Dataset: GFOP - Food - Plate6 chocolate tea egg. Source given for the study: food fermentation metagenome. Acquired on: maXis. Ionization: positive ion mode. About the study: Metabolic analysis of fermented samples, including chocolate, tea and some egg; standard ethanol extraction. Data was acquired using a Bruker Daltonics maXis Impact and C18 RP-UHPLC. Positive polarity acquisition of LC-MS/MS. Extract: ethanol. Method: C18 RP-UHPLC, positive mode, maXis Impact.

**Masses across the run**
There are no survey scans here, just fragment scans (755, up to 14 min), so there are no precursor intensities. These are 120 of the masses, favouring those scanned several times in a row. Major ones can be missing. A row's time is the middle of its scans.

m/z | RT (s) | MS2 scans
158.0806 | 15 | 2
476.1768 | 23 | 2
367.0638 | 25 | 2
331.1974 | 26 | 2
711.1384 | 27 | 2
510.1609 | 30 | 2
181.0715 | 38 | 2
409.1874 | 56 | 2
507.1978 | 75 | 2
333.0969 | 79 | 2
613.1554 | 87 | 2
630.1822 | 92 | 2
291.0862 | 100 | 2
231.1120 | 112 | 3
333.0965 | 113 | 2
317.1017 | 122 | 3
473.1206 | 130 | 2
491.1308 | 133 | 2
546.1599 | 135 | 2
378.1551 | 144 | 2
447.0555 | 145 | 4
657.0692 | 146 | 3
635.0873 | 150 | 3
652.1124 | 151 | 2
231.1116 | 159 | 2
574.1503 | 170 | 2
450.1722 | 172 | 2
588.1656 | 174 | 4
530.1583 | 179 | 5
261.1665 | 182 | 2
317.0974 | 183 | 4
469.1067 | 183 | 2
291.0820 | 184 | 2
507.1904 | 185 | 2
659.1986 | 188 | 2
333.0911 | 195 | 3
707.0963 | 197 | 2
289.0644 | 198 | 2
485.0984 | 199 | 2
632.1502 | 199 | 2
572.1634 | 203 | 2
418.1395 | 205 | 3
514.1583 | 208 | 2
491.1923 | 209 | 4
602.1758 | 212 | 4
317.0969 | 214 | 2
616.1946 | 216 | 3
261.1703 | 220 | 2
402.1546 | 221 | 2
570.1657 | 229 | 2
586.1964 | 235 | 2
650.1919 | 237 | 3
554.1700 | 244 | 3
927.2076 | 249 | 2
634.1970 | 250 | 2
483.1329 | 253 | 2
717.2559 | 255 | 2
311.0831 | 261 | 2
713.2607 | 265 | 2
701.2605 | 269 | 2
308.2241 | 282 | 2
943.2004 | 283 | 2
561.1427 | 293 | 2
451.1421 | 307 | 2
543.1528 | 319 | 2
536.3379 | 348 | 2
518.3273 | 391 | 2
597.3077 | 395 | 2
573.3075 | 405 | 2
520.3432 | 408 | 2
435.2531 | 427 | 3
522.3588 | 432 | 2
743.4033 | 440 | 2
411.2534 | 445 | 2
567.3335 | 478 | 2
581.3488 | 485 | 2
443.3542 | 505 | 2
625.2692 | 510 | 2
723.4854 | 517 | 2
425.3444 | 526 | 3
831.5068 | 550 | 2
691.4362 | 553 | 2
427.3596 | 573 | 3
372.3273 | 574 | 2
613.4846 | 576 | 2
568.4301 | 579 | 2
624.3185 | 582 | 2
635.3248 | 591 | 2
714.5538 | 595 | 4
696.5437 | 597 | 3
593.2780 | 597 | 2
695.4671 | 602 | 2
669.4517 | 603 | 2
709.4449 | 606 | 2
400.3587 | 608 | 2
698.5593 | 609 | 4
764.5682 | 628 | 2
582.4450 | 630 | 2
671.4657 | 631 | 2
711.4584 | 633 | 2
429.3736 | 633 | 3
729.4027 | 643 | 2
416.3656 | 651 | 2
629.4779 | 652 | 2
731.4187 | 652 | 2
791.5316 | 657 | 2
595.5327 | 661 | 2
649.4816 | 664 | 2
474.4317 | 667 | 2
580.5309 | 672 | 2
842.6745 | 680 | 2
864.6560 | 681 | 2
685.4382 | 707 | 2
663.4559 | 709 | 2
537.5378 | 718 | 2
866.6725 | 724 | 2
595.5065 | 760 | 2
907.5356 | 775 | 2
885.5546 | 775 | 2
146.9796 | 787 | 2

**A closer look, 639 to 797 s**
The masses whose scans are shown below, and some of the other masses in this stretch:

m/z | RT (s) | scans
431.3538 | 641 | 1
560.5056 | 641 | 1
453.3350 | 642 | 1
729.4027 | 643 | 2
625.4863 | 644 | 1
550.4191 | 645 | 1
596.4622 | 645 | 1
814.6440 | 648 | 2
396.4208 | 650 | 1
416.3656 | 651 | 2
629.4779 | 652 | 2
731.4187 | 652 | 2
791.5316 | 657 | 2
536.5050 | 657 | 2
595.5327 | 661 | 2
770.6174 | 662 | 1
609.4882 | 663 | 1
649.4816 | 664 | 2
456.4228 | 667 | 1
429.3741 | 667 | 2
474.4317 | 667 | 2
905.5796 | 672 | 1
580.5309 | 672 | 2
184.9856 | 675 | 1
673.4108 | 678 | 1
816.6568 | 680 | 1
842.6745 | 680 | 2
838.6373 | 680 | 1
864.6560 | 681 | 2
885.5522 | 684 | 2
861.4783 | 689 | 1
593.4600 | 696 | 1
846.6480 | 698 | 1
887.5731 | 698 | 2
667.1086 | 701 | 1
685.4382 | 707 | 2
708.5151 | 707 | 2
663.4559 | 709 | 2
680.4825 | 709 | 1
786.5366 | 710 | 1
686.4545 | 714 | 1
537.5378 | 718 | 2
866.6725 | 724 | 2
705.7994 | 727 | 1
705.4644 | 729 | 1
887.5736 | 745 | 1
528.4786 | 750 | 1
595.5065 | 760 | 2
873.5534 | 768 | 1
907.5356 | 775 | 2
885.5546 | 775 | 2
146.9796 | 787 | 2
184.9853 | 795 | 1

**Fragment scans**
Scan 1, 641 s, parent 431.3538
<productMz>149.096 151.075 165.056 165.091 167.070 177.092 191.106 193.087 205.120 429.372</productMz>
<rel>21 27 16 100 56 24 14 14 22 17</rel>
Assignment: Tentative composition C28H47O3+. A better scan would help confirm this. (p = 0.70).
Peaks:
- 205.120 C13H17O2+
- 193.087 C11H13O3+
- 191.106 C12H15O2+
- 177.092 C11H13O2+
- 167.070 C9H11O3+
- 165.091 C10H13O2+
- 165.056 C9H9O3+
- 151.075 C9H11O2+
- 149.096 C10H13O+
Structure candidates for C28H46O3 [M+H]+, most likely first:
- CC1=C(C)C2=C(CCC(C)(CCCC(C)CCCC(C)CCCC(C)C)O2)C(=O)C1=O 0.07
- CC(=CCC1=C(O)C(C)=C(C)C(=O)C1=O)CCCC(C)CCCC(C)CCCC(C)C 0.04
- Cc1c(O)cc2c(c1C)OC(C)(CCCC(C)CCCC(C)CCCC(C)C)CC2=O 0.03
- something else 0.86

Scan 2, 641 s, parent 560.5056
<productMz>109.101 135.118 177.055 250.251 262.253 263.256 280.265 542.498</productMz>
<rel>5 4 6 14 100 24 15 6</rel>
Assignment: A weak lead: Cer 36:4;O2, C36H65NO3, [M+H]+. (p = 0.50).
Peaks:
- 542.498 C36H64NO2+ (loss of H2O)
- 280.265 C18H34NO+
- 262.253 C18H32N+
- 250.251 C17H32N+
- 177.055 C10H9O3+
- 135.118 C10H15+
- 109.101 C8H13+

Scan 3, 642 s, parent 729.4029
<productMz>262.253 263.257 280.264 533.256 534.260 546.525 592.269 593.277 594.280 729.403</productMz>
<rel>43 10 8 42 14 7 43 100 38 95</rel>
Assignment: Unknown.

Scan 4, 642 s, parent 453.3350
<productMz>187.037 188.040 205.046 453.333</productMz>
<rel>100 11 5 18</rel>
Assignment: Tentative composition C28H46NaO3+. (p = 0.58).
Structure candidates for C28H46O3 [M+Na]+, most likely first:
- Cc1c(O)cc2c(c1C=O)OC(C)(CCCC(C)CCCC(C)CCCC(C)C)CC2 0.11
- Cc1cc(O)c(C=O)c2c1OC(C)(CCCC(C)CCCC(C)CCCC(C)C)CC2 0.10
- CC(=O)c1c(O)ccc2c1OC(C)(CCCC(C)CCCC(C)CCCC(C)C)CC2 0.06
- CC(=O)c1cc2c(cc1O)OC(C)(CCCC(C)CCCC(C)CCCC(C)C)CC2 0.04
- something else 0.69

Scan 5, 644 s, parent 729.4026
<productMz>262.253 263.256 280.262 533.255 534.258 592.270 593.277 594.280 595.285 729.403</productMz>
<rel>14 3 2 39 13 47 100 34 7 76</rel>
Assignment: No confident match or formula.

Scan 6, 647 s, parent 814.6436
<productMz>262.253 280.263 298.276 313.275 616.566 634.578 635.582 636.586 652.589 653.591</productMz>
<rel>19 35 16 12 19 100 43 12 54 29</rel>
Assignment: A weak lead: HexCer 40:2;O4, C46H87NO10, [M+H]+. (p = 0.54).
Peaks:
- 653.591 C44H77O3+
- 652.589 C40H78NO5+
- 634.578 C40H76NO4+
- 616.566 C40H74NO3+
- 313.275 C19H37O3+
- 298.276 C18H36NO2+
- 280.263 C18H34NO+
- 262.253 C18H32N+

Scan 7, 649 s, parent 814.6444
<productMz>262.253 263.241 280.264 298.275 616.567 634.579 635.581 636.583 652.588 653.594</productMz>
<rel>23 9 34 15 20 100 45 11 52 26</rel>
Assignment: A weak lead: HexCer 40:2;O4, C46H87NO10, [M+H]+. (p = 0.54).
Peaks:
- 652.588 C40H78NO5+
- 634.579 C40H76NO4+
- 616.567 C40H74NO3+
- 298.275 C18H36NO2+
- 280.264 C18H34NO+
- 262.253 C18H32N+

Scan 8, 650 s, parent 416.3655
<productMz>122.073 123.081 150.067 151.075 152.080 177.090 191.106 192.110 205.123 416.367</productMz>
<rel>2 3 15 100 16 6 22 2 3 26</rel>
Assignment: Candidate ion formulas, none certain: C26H46N3O+ 0.45.

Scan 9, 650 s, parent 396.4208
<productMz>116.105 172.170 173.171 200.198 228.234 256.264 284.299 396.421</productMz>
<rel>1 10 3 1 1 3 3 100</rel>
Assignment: [M+H]+ of C26H53NO; a weak lead is N-octyloctadecanamide, CCCCCCCCCCCCCCCCCC(=O)NCCCCCCCC or something close to it. (p = 0.52). Likely class: Fatty Acyls.
Peaks:
- 396.421 precursor
- 256.264 C16H34NO+
- 228.234 C14H30NO+
- 200.198 C12H26NO+
- 172.170 C10H22NO+
- 116.105 C6H14NO+
Structure candidates for C26H53NO [M+H]+, most likely first:
- N-octyloctadecanamide, CCCCCCCCCCCCCCCCCC(=O)NCCCCCCCC 0.13
- N-hexadecyldecanamide, CCCCCCCCCCCCCCCCNC(=O)CCCCCCCCC 0.12
- 16-methyl-N-octylheptadecanamide, CCCCCCCCNC(=O)CCCCCCCCCCCCCCC(C)C 0.07
- N,N-dioctyldecanamide, CCCCCCCCCC(=O)N(CCCCCCCC)CCCCCCCC 0.04
- something else 0.64

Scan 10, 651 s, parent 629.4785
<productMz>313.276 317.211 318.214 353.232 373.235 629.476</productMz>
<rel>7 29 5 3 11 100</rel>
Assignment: Tentative composition C37H66NaO6+.
Peaks:
- 629.476 precursor
- 373.235 C21H34NaO4+
- 313.276 C19H37O3+

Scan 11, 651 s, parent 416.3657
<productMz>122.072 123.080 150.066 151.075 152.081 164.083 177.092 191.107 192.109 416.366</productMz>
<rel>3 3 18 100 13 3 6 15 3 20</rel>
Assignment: Candidate ion formulas, none certain: C26H46N3O+ 0.56. The first would be C26H45N3O as [M+H]+.

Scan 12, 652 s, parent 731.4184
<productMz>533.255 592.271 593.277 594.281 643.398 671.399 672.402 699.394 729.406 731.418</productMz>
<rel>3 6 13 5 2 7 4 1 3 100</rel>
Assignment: Candidate ion formulas, none certain: C44H59O9+ 0.15. Losses from the precursor: C2H4O2 to 671.399.

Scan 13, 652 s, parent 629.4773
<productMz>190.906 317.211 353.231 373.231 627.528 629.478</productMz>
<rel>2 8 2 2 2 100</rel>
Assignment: Tentative composition C37H66NaO6+.
Peaks:
- 629.478 precursor
- 373.231 C21H34NaO4+

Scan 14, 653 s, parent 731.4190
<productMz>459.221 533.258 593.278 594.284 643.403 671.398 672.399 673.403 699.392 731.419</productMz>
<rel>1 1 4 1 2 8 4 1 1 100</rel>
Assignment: Candidate ion formulas, none certain: C44H59O9+ 0.11. Losses from the precursor: CH4O to 699.392, C2H4O2 to 671.398.

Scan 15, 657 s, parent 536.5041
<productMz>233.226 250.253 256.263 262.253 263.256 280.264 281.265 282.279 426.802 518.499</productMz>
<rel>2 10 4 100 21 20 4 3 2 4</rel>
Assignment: A weak lead: Cer 34:2;O2, C34H65NO3, [M+H]+. (p = 0.54).
Peaks:
- 280.264 C18H34NO+
- 262.253 C18H32N+
- 256.263 C16H34NO+
- 250.253 C17H32N+

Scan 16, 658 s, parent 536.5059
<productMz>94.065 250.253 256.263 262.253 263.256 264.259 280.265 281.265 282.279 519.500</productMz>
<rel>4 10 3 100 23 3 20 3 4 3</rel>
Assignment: A weak lead: Cer 34:2;O2, C34H65NO3, [M+H]+. (p = 0.54).
Peaks:
- 280.265 C18H34NO+
- 262.253 C18H32N+
- 250.253 C17H32N+

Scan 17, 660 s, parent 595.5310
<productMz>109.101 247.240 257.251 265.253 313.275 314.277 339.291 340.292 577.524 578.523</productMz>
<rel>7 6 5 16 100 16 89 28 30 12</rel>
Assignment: Tentative composition C37H71O5+.
Peaks:
- 577.524 C37H69O4+ (loss of H2O)
- 339.291 C21H39O3+
- 313.275 C19H37O3+
- 265.253 C18H33O+
- 247.240 C18H31+
- 109.101 C8H13+

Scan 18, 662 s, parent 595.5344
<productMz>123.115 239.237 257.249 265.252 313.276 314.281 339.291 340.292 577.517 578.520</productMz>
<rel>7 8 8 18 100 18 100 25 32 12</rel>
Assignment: Tentative composition C37H71O5+.
Peaks:
- 577.517 C37H69O4+ (loss of H2O)
- 339.291 C21H39O3+
- 313.276 C19H37O3+
- 265.252 C18H33O+
- 257.249 C16H33O2+
- 239.237 C16H31O+
- 123.115 C9H15+

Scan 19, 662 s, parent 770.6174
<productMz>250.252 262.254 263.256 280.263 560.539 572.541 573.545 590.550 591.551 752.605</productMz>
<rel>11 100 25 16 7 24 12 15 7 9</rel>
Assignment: [M+H]+ of HexCer 38:2;O3, C44H83NO9. (p = 0.99).
Peaks:
- 752.605 C44H82NO8+ (loss of H2O)
- 590.550 C38H72NO3+
- 572.541 C38H70NO2+
- 560.539 C37H70NO2+
- 280.263 C18H34NO+
- 262.254 C18H32N+
- 250.252 C17H32N+

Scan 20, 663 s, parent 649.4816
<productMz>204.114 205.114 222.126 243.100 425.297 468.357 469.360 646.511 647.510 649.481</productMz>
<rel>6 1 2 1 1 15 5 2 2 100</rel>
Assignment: Tentative composition C40H66NaO5+. (p = 0.66).
Peaks:
- 649.481 precursor
- 425.297 C26H42NaO3+

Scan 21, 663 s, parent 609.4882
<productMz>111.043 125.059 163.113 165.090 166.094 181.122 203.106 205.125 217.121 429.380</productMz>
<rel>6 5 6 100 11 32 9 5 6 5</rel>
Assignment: Composition C40H65O4+; not identified further. (p = 0.92).
Peaks:
- 217.121 C14H17O2+
- 203.106 C13H15O2+
- 181.122 C11H17O2+
- 165.090 C10H13O2+
- 163.113 C11H15O+
- 125.059 C7H9O2+
- 111.043 C6H7O2+

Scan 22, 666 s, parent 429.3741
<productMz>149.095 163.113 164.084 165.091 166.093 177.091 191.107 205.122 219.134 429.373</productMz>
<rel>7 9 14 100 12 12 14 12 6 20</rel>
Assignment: Likely formula C29H48O2 ([M+H]+, ion C29H49O2+). (p = 0.74). Likely class: Prenol lipids.
Peaks:
- 429.373 precursor
- 205.122 C13H17O2+
- 191.107 C12H15O2+
- 177.091 C11H13O2+
- 165.091 C10H13O2+
- 163.113 C11H15O+
- 149.095 C10H13O+

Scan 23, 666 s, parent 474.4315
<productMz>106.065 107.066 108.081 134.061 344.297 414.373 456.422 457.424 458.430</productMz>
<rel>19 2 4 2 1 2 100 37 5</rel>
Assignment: Likely formula C31H55NO2 ([M+H]+, ion C31H56NO2+). (p = 0.89).
Peaks:
- 456.422 C31H54NO+ (loss of H2O)
- 106.065 C7H8N+

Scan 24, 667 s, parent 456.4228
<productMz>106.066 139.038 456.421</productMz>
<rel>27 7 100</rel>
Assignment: Elutes with scan 23, and together they fit one molecule, C31H55NO2, as [M+H]+ there and [M+H-H2O]+ here. The ion is then C31H54NO+.
Peaks:
- 456.421 precursor
- 106.066 C7H8N+

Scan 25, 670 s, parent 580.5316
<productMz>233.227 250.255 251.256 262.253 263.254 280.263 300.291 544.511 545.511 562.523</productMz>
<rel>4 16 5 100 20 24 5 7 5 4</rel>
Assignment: Likely formula C36H69NO4 ([M+H]+, ion C36H70NO4+). (p = 0.95). Likely class: Fatty Acyls.
Peaks:
- 562.523 C36H68NO3+ (loss of H2O)
- 544.511 C36H66NO2+ (loss of 2 H2O)
- 300.291 C18H38NO2+
- 280.263 C18H34NO+
- 262.253 C18H32N+
- 250.255 C17H32N+
- 233.227 C17H29+

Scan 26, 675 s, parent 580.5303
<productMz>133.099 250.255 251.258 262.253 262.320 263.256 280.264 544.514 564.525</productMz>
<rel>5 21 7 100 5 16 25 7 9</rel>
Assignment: Likely the lipid Cer 36:2;O3 (C36H69NO4, [M+H]+). (p = 0.78).
Peaks:
- 544.514 C36H66NO2+ (loss of 2 H2O)
- 280.264 C18H34NO+
- 262.253 C18H32N+
- 250.255 C17H32N+
- 133.099 C10H13+

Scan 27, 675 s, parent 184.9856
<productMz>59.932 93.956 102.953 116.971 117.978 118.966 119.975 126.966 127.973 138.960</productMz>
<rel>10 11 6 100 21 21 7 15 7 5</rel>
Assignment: Reads as inorganic or metal-containing ion. (p = 0.80)

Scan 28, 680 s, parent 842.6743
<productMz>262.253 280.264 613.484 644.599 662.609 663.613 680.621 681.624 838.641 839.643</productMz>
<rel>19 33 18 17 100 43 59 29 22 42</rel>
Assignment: A weak lead: HexCer 42:2;O4, C48H91NO10, [M+H]+. (p = 0.62).
Peaks:
- 680.621 C42H82NO5+
- 662.609 C42H80NO4+
- 644.599 C42H78NO3+
- 280.264 C18H34NO+
- 262.253 C18H32N+

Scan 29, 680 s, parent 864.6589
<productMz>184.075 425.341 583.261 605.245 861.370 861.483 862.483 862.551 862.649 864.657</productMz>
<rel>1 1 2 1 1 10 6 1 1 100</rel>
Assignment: Comes out with scan 28, and together they fit one molecule, C48H91NO10, as [M+H]+ there and [M+Na]+ here. That would make the ion C48H91NNaO10+.

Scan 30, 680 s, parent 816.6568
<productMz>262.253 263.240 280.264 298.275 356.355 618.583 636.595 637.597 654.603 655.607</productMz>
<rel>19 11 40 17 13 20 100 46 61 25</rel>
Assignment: A weak lead: HexCer 40:1;O4, C46H89NO10, [M+H]+. (p = 0.67).
Peaks:
- 654.603 C40H80NO5+
- 636.595 C40H78NO4+
- 618.583 C40H76NO3+
- 356.355 C22H46NO2+
- 298.275 C18H36NO2+
- 280.264 C18H34NO+
- 262.253 C18H32N+

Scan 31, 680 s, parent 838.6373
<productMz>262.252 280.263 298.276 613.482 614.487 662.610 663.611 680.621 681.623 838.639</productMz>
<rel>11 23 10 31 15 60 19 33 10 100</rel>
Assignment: Elutes with scan 30, and the two masses fit one molecule, C46H89NO10, as [M+H]+ there and [M+Na]+ here. A weak lead: HexCer 40:1;O4, C46H89NO10, [M+Na]+. Another ion of the same compound would help confirm this. (p = 0.62).
Peaks:
- 838.639 precursor
- 298.276 C18H36NO2+

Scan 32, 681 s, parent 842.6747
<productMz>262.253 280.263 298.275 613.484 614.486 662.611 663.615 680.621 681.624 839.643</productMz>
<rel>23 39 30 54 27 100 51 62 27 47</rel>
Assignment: A weak lead: HexCer 42:2;O4, C48H91NO10, [M+H]+. (p = 0.61).
Peaks:
- 680.621 C42H82NO5+
- 662.611 C42H80NO4+
- 298.275 C18H36NO2+
- 280.263 C18H34NO+
- 262.253 C18H32N+

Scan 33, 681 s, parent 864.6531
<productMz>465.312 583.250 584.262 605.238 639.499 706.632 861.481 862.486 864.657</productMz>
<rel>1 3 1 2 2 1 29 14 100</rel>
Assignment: Comes out with scan 28, and the two masses fit one molecule, C48H91NO10, as [M+H]+ there and [M+Na]+ here. The ion is then C48H91NNaO10+.

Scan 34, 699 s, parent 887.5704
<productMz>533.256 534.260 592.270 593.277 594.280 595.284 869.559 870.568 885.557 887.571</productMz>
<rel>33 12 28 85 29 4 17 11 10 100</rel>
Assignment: Likely formula C55H74N4O6 ([M+H]+, ion C55H75N4O6+). (p = 0.98). Likely class: Tetrapyrroles and derivatives.
Peaks:
- 887.571 precursor
- 869.559 C55H73N4O5+ (loss of H2O)
- 593.277 C35H37N4O5+
- 592.270 C37H38NO6+
- 533.256 C33H33N4O3+

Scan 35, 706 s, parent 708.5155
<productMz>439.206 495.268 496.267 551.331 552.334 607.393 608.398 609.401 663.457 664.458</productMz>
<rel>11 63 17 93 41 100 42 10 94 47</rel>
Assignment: Candidate ion formulas, none certain: C37H75NO9P+ 0.13. Losses from the precursor: C2H7N to 663.457.

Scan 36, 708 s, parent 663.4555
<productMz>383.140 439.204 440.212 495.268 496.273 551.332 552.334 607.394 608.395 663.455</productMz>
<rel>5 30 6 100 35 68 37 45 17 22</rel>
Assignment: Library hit: Tris(2,4-di-tert-butylphenyl)phosphate; C42H63O4P; [M+H]+; CC(C)(C)c1ccc(OP(=O)(Oc2ccc(C(C)(C)C)cc2C(C)(C)C)Oc2ccc(C(C)(C)C)cc2C(C)(C)C)c(C(C)(C)C)c1. Belongs to Organic acids and derivatives / Organic phosphoric acids and derivatives.
Peaks:
- 663.455 precursor
- 607.394 C38H56O4P+ (loss of C4H8)
- 551.332 C34H48O4P+
- 495.268 C30H40O4P+
- 439.204 C26H32O4P+
- 383.140 C22H24O4P+

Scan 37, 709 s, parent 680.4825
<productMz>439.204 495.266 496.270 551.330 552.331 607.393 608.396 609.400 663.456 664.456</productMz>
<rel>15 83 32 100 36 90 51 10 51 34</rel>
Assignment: Elutes with scan 36, and the two masses fit one molecule, C42H63O4P, as [M+H]+ there and [M+NH4]+ here. The ion is then C42H67NO4P+.
Peaks:
- 664.456 C41H63NO4P+ (loss of CH4)
- 663.456 C42H64O4P+ (loss of NH3)
- 607.393 C38H56O4P+ (loss of C4H11N)
- 551.330 C34H48O4P+
- 495.266 C30H40O4P+
- 439.204 C26H32O4P+

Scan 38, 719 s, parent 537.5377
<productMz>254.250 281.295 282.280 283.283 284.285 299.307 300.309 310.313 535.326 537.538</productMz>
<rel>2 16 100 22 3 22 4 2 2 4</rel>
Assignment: [M+H]+ of C34H68N2O2; a weak lead is N-[2-(hexadecanoylamino)ethyl]hexadecanamide, CCCCCCCCCCCCCCCC(=O)NCCNC(=O)CCCCCCCCCCCCCCC or something close to it. (p = 0.68). Likely class: Fatty Acyls.
Peaks:
- 537.538 precursor
- 299.307 C18H39N2O+
- 282.280 C18H36NO+
- 281.295 C18H37N2+

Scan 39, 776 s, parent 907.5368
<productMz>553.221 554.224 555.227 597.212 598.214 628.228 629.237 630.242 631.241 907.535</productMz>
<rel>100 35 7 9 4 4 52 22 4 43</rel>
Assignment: Tentative composition C55H72N4NaO6+. (p = 0.51).
Peaks:
- 907.535 precursor
- 597.212 C34H30N4NaO5+
Structure candidates for C55H72N4O6 [M+Na]+, most likely first:
- Pheophytin-b, C=Cc1c(C)c2cc3nc(c4c5[nH]c(cc6nc(cc1[nH]2)C(C=O)=C6CC)c(C)c5C(=O)C4C(=O)OC)C(CCC(=O)OCC=C(C)CCCC(C)CCCC(C)CCCC(C)C)C3C 0.13
- something else 0.87

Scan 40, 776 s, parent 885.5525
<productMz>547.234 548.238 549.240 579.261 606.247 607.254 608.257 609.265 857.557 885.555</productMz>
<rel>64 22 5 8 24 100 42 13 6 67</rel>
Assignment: Likely formula C55H72N4O6 ([M+H]+, ion C55H73N4O6+). (p = 0.90). Likely class: Tetrapyrroles and derivatives.
Peaks:
- 885.555 precursor
- 857.557 C54H73N4O5+ (loss of CO)
- 609.265 C35H37N4O6+
- 607.254 C35H35N4O6+
- 579.261 C34H35N4O5+
- 547.234 C33H31N4O4+

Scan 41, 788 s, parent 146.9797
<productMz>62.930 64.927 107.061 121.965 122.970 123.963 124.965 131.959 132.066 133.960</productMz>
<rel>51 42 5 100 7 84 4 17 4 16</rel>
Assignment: Reads as inorganic or metal-containing ion. (p = 0.80)

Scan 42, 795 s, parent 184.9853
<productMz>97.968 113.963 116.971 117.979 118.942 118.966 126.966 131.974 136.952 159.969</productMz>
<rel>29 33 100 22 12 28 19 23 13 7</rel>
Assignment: Reads as inorganic or metal-containing ion. (p = 0.80)

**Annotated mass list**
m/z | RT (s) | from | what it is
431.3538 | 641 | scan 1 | tentatively C28H47O3+
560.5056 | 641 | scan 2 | tentatively Cer 36:4;O2, C36H65NO3 [M+H]+
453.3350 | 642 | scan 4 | tentatively C28H46NaO3+
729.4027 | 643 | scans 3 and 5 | no label
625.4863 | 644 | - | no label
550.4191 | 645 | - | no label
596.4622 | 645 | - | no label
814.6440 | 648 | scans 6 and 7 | tentatively HexCer 40:2;O4, C46H87NO10 [M+H]+
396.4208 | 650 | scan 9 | tentatively N-octyloctadecanamide or an isomer, C26H53NO [M+H]+, usually a lab contaminant
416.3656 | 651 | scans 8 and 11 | no label
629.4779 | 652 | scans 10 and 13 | tentatively C37H66NaO6+
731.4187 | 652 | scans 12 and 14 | no label
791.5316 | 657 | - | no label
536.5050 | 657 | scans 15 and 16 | tentatively Cer 34:2;O2, C34H65NO3 [M+H]+
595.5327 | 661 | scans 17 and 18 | tentatively C37H71O5+
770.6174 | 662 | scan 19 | HexCer 38:2;O3, C44H83NO9 [M+H]+
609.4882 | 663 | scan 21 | C40H65O4+
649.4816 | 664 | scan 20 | tentatively C40H66NaO5+
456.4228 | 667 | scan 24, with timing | probably [M+H-H2O]+ of the molecule that gives 474.4317 (C31H55NO2)
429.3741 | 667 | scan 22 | probably C29H48O2 [M+H]+
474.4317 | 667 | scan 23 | probably C31H55NO2 [M+H]+
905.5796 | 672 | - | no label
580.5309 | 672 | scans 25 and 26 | likely Cer 36:2;O3, C36H69NO4 [M+H]+
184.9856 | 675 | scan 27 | probably an inorganic or metal-containing ion
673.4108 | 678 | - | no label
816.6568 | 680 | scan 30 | tentatively HexCer 40:1;O4, C46H89NO10 [M+H]+
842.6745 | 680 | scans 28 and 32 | tentatively HexCer 42:2;O4, C48H91NO10 [M+H]+
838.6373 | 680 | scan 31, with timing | probably [M+Na]+ of the molecule that gives 816.6568 (tentatively HexCer 40:1;O4)
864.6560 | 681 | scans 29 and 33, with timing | probably [M+Na]+ of the molecule that gives 842.6745 (tentatively HexCer 42:2;O4)
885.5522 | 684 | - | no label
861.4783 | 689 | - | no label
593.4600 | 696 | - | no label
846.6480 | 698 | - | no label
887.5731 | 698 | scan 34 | probably C55H74N4O6 [M+H]+
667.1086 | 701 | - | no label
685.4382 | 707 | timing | probably [M+Na]+ of the molecule that gives 663.4559 (putatively Tris(2,4-di-tert-butylphenyl)phosphate), usually a lab contaminant
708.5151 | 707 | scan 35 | no label
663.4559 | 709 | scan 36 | putatively Tris(2,4-di-tert-butylphenyl)phosphate, C42H63O4P [M+H]+, usually a lab contaminant
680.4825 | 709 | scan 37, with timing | probably [M+NH4]+ of the molecule that gives 663.4559 (putatively Tris(2,4-di-tert-butylphenyl)phosphate), usually a lab contaminant
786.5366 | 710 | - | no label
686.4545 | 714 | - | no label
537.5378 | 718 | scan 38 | tentatively N-[2-(hexadecanoylamino)ethyl]hexadecanamide or an isomer, C34H68N2O2 [M+H]+, usually a lab contaminant
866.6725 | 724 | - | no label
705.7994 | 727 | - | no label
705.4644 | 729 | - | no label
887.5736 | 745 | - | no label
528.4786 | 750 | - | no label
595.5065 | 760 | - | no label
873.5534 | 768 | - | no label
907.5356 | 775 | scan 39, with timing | probably [M+Na]+ of the molecule that gives 885.5546 (C55H72N4O6)
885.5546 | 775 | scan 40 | probably C55H72N4O6 [M+H]+
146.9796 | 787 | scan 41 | probably an inorganic or metal-containing ion
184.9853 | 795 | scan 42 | probably an inorganic or metal-containing ion

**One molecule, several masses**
- At 667 s, 2 masses probably come from one molecule, C31H55NO2: 474.4317 [M+H]+ and 456.4228 [M+H-H2O]+.
- At 680 s, 2 masses probably come from one molecule, tentatively HexCer 40:1;O4 (C46H89NO10): 816.6568 [M+H]+ and 838.6373 [M+Na]+.
- At 680 s, 2 masses probably come from one molecule, tentatively HexCer 42:2;O4 (C48H91NO10): 842.6745 [M+H]+ and 864.6560 [M+Na]+.
- At 709 s, 3 masses probably come from one molecule, putatively Tris(2,4-di-tert-butylphenyl)phosphate (C42H63O4P), usually a lab contaminant: 663.4559 [M+H]+, 685.4382 [M+Na]+ and 680.4825 [M+NH4]+.
- At 775 s, 2 masses probably come from one molecule, C55H72N4O6: 885.5546 [M+H]+ and 907.5356 [M+Na]+.